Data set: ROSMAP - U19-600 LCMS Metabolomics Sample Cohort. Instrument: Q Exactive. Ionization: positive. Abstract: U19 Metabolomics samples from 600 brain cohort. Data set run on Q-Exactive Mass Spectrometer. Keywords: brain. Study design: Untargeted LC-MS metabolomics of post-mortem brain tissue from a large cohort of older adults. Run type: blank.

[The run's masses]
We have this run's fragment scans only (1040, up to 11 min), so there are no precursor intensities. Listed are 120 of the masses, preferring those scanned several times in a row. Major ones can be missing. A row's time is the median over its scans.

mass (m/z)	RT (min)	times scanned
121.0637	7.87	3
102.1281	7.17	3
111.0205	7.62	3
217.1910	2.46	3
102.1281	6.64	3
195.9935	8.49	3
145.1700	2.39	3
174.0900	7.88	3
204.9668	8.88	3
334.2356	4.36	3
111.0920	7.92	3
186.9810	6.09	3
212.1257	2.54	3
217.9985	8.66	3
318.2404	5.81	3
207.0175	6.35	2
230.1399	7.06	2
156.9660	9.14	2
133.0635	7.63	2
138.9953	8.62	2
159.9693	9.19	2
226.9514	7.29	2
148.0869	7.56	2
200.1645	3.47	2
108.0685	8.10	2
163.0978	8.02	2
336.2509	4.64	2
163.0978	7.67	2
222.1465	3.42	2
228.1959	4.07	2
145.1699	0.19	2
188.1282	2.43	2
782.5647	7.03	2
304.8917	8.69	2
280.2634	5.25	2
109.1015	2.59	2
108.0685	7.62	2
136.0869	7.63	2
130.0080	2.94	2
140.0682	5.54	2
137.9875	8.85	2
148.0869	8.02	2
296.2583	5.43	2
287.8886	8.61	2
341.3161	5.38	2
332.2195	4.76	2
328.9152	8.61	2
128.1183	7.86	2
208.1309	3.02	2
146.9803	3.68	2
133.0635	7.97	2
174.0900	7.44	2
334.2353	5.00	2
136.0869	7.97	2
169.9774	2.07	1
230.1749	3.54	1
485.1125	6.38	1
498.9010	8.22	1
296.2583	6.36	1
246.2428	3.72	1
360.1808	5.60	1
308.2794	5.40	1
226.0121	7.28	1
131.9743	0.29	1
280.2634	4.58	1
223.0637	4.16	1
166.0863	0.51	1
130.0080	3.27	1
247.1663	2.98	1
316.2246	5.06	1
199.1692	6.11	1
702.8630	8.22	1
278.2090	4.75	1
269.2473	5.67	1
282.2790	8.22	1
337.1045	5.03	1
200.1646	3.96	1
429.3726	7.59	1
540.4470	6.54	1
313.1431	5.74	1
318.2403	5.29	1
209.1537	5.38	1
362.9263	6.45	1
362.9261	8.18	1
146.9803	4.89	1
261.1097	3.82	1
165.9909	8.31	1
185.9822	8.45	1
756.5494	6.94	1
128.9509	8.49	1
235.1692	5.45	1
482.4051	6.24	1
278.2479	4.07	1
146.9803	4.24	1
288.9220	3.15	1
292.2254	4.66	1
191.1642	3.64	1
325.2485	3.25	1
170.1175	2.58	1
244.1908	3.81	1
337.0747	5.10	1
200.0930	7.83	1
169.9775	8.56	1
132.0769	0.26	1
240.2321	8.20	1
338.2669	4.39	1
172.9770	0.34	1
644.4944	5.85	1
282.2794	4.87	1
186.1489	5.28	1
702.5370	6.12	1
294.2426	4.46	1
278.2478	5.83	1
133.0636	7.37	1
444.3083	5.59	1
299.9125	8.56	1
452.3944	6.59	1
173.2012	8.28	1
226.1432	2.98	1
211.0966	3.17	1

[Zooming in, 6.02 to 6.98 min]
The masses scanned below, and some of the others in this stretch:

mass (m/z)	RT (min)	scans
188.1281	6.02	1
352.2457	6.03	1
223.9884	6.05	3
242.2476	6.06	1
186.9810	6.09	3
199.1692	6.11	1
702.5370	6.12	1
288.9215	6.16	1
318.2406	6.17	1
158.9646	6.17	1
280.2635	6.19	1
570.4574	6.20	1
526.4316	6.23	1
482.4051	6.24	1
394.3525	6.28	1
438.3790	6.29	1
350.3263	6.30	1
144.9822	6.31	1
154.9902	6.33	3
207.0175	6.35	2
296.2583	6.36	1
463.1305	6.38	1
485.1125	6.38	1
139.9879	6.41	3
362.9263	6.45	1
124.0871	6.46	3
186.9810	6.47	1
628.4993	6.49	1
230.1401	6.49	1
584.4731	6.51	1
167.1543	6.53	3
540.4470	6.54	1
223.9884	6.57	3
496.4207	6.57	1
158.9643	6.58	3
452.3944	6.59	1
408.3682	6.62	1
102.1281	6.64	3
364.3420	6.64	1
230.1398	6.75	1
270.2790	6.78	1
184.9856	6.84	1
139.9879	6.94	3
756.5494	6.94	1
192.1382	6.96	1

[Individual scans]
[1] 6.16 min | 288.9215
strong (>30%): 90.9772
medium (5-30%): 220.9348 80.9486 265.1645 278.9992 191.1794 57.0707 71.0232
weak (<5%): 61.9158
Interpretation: Likely inorganic or metal-containing ion.

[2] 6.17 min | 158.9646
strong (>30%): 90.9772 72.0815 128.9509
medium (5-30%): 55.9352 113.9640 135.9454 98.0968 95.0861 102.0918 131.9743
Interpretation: Likely salt cluster ion. A better scan would help confirm this.

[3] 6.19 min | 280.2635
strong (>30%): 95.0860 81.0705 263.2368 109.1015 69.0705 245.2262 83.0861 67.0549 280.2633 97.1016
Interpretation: A weak lead: FA 18:2 amide, C18H33NO, [M+H]+.
Peak formulas, by exact mass: 67.0549: C5H7+; 69.0705: C5H9+; 81.0705: C6H9+ (C12H25NO lost); 83.0861: C6H11+ (C12H23NO lost); 95.0860: C7H11+ (C11H23NO lost); 97.1016: C7H13+ (C11H21NO lost); 109.1015: C8H13+ (C10H21NO lost); 245.2262: C18H29+ (H2O + NH3 lost); 263.2368: C18H31O+ (NH3 lost); 280.2633: C18H34NO+ precursor

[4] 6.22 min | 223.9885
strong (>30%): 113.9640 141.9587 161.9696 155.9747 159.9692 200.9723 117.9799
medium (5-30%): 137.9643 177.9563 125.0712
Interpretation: Likely inorganic or metal-containing ion.

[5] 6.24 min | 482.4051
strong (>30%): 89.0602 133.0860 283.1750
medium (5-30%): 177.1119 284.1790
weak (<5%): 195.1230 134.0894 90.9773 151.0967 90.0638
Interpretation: Likely formula C25H52O7 ([M+NH4]+, ion C25H56NO7+). Class: Organooxygen compounds.
Peak formulas, by exact mass: 195.1230: C8H19O5+
Chance of each structure for C25H52O7 [M+NH4]+: 0.27 CCCCCCCCCCCCCOCCOCCOCCOCCOCCOCCO; 0.08 CCCCCCCCCCCC(C)OCCOCCOCCOCCOCCOCCO (in silico); 0.65 not listed

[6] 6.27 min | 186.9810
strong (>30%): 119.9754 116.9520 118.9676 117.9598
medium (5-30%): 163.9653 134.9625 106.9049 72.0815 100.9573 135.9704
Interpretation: Likely inorganic or metal-containing ion.

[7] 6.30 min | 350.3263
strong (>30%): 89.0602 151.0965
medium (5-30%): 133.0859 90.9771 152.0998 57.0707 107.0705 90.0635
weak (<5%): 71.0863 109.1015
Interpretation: Tentatively 2-[2-(2-tridecoxyethoxy)ethoxy]ethanol, CCCCCCCCCCCCCOCCOCCOCCO or a related isomer (C19H40O4, [M+NH4]+). Class: Organooxygen compounds.
Peak formulas, by exact mass: 57.0707: C4H9+; 71.0863: C5H11+; 107.0705: C4H11O3+; 151.0965: C6H15O4+ (C13H29N lost)

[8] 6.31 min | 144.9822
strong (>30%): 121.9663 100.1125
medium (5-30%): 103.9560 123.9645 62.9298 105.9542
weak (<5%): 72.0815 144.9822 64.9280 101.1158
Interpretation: Likely inorganic or metal-containing ion.

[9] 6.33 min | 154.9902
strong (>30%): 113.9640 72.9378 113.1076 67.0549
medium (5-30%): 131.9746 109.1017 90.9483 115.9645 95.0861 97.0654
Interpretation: Reads as iron adduct ion (FeC4H7N2O+).

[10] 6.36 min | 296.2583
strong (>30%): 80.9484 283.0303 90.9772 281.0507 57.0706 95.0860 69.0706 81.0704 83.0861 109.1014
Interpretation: Ion formula probably C18H34NO2+.

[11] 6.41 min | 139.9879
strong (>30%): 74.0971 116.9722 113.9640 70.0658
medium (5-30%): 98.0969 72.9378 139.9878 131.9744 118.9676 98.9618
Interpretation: Likely inorganic or metal-containing ion. A better scan would help confirm this.

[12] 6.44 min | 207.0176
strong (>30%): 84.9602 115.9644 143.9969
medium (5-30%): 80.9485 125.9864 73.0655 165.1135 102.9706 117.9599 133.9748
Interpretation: Likely inorganic or metal-containing ion.

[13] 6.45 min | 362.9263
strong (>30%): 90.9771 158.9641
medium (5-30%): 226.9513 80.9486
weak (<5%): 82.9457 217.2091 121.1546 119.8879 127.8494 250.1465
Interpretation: Likely salt cluster ion.

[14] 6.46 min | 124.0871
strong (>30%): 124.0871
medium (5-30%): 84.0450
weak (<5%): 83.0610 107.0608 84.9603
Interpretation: Ion formula probably C6H10N3+.

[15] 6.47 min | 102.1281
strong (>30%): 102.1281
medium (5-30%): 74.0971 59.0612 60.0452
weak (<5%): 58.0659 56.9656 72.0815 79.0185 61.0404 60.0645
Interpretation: Likely Triethylamine, CCN(CC)CC (C6H15N, [M+H]+).

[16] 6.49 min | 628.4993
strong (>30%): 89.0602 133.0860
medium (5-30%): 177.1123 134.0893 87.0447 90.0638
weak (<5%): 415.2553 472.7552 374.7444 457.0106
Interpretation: Tentatively CCCCCCCCCCCCCCOCCOCCOCCOCCOCCOCCOCCOCCOCCO or a related isomer (C32H66O10, [M+NH4]+). Class: Organooxygen compounds.
Peak formulas, by exact mass: 87.0447: C4H7O2+; 89.0602: C4H9O2+; 133.0860: C6H13O3+; 177.1123: C8H17O4+; 415.2553: C18H39O10+

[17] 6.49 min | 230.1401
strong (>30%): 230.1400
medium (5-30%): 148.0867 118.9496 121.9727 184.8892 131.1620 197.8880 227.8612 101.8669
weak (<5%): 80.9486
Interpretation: Ion formula probably C12H16N5+. A better scan would help confirm this.

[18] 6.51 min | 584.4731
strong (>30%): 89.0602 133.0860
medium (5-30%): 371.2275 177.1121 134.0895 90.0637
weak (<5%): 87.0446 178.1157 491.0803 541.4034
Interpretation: Tentatively CCCCCCCCCCCCCCOCCOCCOCCOCCOCCOCCOCCOCCO or a related isomer (C30H62O9, [M+NH4]+). Class: Organooxygen compounds.
Peak formulas, by exact mass: 87.0446: C4H7O2+; 89.0602: C4H9O2+; 133.0860: C6H13O3+; 177.1121: C8H17O4+; 371.2275: C16H35O9+

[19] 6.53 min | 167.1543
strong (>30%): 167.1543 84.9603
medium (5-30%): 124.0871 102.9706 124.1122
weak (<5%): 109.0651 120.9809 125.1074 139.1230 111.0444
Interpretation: Likely inorganic or metal-containing ion. A better scan would help confirm this.

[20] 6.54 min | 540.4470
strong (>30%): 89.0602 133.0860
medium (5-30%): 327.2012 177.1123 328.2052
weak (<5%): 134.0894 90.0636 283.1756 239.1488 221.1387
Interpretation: Tentatively CCCCCCCCCCCCCCOCCOCCOCCOCCOCCOCCOCCO or a related isomer (C28H58O8, [M+NH4]+). Class: Organooxygen compounds.
Peak formulas, by exact mass: 327.2012: C14H31O8+

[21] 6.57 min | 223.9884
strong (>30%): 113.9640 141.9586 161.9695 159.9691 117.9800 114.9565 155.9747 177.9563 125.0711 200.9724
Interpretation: Likely inorganic or metal-containing ion.

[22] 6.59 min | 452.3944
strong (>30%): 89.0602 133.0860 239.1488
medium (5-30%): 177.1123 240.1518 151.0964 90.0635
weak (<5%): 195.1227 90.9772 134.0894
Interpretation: Likely CCCCCCCCCCCCCCOCCOCCOCCOCCOCCO or a close isomer (C24H50O6, [M+NH4]+). Class: Organooxygen compounds.
Peak formulas, by exact mass: 151.0964: C6H15O4+; 195.1227: C8H19O5+; 239.1488: C10H23O6+

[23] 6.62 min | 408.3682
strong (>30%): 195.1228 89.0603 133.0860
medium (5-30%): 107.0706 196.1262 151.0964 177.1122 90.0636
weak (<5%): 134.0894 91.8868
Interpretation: Tentatively 2-[2-[2-(2-tetradecoxyethoxy)ethoxy]ethoxy]ethanol, CCCCCCCCCCCCCCOCCOCCOCCOCCO or a related isomer (C22H46O5, [M+NH4]+). Class: Organooxygen compounds.
Peak formulas, by exact mass: 107.0706: C4H11O3+; 151.0964: C6H15O4+; 195.1228: C8H19O5+

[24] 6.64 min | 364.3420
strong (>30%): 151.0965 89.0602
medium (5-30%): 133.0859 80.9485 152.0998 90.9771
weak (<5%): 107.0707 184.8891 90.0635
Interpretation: Tentatively 2-[2-(2-tetradecoxyethoxy)ethoxy]ethanol, CCCCCCCCCCCCCCOCCOCCOCCO or a related isomer (C20H42O4, [M+NH4]+). Class: Organooxygen compounds.
Peak formulas, by exact mass: 151.0965: C6H15O4+

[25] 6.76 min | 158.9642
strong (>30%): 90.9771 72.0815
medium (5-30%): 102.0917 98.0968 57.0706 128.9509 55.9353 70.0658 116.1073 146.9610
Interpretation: Likely salt cluster ion. A better scan would help confirm this.

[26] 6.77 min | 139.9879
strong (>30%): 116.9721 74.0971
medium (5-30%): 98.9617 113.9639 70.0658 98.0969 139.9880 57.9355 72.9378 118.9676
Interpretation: Likely inorganic or metal-containing ion.

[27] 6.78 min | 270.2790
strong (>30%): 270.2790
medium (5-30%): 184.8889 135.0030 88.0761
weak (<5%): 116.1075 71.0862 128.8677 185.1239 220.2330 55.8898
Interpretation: Ion formula C17H36NO+; adduct and structure open. A better scan would help confirm this.

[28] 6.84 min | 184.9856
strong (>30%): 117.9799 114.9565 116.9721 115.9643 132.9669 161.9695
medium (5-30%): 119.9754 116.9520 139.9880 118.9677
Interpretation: Likely inorganic or metal-containing ion. A better scan would help confirm this.

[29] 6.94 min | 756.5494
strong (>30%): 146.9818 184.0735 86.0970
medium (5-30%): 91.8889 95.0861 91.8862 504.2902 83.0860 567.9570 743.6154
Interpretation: A weak lead: PC 32:0, C40H80NO8P, [M+Na]+.
Peak formulas, by exact mass: 83.0860: C6H11+; 86.0970: C5H12N+; 95.0861: C7H11+; 146.9818: C2H5NaO4P+

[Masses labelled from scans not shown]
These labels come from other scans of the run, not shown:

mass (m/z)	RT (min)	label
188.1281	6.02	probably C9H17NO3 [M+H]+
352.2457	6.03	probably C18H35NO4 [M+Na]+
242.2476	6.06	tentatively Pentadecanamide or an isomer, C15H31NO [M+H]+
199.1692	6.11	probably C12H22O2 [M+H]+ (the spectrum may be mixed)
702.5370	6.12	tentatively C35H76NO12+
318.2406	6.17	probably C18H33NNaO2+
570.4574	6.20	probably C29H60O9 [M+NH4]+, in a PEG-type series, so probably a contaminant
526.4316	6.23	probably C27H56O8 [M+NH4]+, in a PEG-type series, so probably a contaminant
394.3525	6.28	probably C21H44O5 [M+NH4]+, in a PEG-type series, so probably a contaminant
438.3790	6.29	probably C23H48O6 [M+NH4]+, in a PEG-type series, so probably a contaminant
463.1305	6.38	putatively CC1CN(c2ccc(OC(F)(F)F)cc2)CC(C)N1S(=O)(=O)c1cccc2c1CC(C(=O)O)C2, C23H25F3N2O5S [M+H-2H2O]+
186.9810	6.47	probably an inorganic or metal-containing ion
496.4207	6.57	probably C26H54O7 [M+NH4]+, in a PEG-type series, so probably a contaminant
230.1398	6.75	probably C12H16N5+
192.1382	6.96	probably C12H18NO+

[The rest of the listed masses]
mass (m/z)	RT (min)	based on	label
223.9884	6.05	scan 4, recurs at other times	probably an inorganic or metal-containing ion (perhaps background, or a peak's tail)
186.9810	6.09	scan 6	probably an inorganic or metal-containing ion
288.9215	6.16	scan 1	probably an inorganic or metal-containing ion
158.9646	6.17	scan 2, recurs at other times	probably a salt cluster ion (perhaps background, or a peak's tail)
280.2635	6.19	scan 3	tentatively FA 18:2 amide, C18H33NO [M+H]+
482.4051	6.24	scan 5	probably C25H52O7 [M+NH4]+, in a PEG-type series, so probably a contaminant
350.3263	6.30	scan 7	tentatively 2-[2-(2-tridecoxyethoxy)ethoxy]ethanol or an isomer, C19H40O4 [M+NH4]+, usually a lab contaminant
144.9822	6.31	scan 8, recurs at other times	probably an inorganic or metal-containing ion (perhaps background, or a peak's tail)
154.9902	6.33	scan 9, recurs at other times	probably an iron adduct ion (perhaps background, or a peak's tail)
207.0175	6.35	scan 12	probably an inorganic or metal-containing ion
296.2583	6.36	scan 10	tentatively C18H34NO2+
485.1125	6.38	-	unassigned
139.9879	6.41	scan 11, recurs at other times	probably an inorganic or metal-containing ion (perhaps background, or a peak's tail)
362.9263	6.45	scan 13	probably a salt cluster ion
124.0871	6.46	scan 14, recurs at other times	tentatively C6H10N3+ (perhaps background, or a peak's tail)
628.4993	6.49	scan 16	tentatively CCCCCCCCCCCCCCOCCOCCOCCOCCOCCOCCOCCOCCOCCO or an isomer, C32H66O10 [M+NH4]+, usually a lab contaminant
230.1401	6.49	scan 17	tentatively C12H16N5+
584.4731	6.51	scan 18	tentatively CCCCCCCCCCCCCCOCCOCCOCCOCCOCCOCCOCCOCCO or an isomer, C30H62O9 [M+NH4]+, usually a lab contaminant
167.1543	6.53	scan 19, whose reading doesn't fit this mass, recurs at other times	unassigned (perhaps background, or a peak's tail)
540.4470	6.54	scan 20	tentatively CCCCCCCCCCCCCCOCCOCCOCCOCCOCCOCCOCCO or an isomer, C28H58O8 [M+NH4]+, usually a lab contaminant
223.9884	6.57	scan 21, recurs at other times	probably an inorganic or metal-containing ion (perhaps background, or a peak's tail)
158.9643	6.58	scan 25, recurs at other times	probably a salt cluster ion (perhaps background, or a peak's tail)
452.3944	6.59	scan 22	likely CCCCCCCCCCCCCCOCCOCCOCCOCCOCCO or an isomer, C24H50O6 [M+NH4]+, usually a lab contaminant
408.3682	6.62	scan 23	tentatively 2-[2-[2-(2-tetradecoxyethoxy)ethoxy]ethoxy]ethanol or an isomer, C22H46O5 [M+NH4]+, usually a lab contaminant
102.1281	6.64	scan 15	likely Triethylamine, C6H15N [M+H]+, usually a lab contaminant
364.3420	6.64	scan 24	tentatively 2-[2-(2-tetradecoxyethoxy)ethoxy]ethanol or an isomer, C20H42O4 [M+NH4]+, usually a lab contaminant
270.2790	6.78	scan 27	probably C17H36NO+
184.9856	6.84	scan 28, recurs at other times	probably an inorganic or metal-containing ion (perhaps background, or a peak's tail)
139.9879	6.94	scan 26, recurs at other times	probably an inorganic or metal-containing ion (perhaps background, or a peak's tail)
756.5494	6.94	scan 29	tentatively PC 32:0, C40H80NO8P [M+Na]+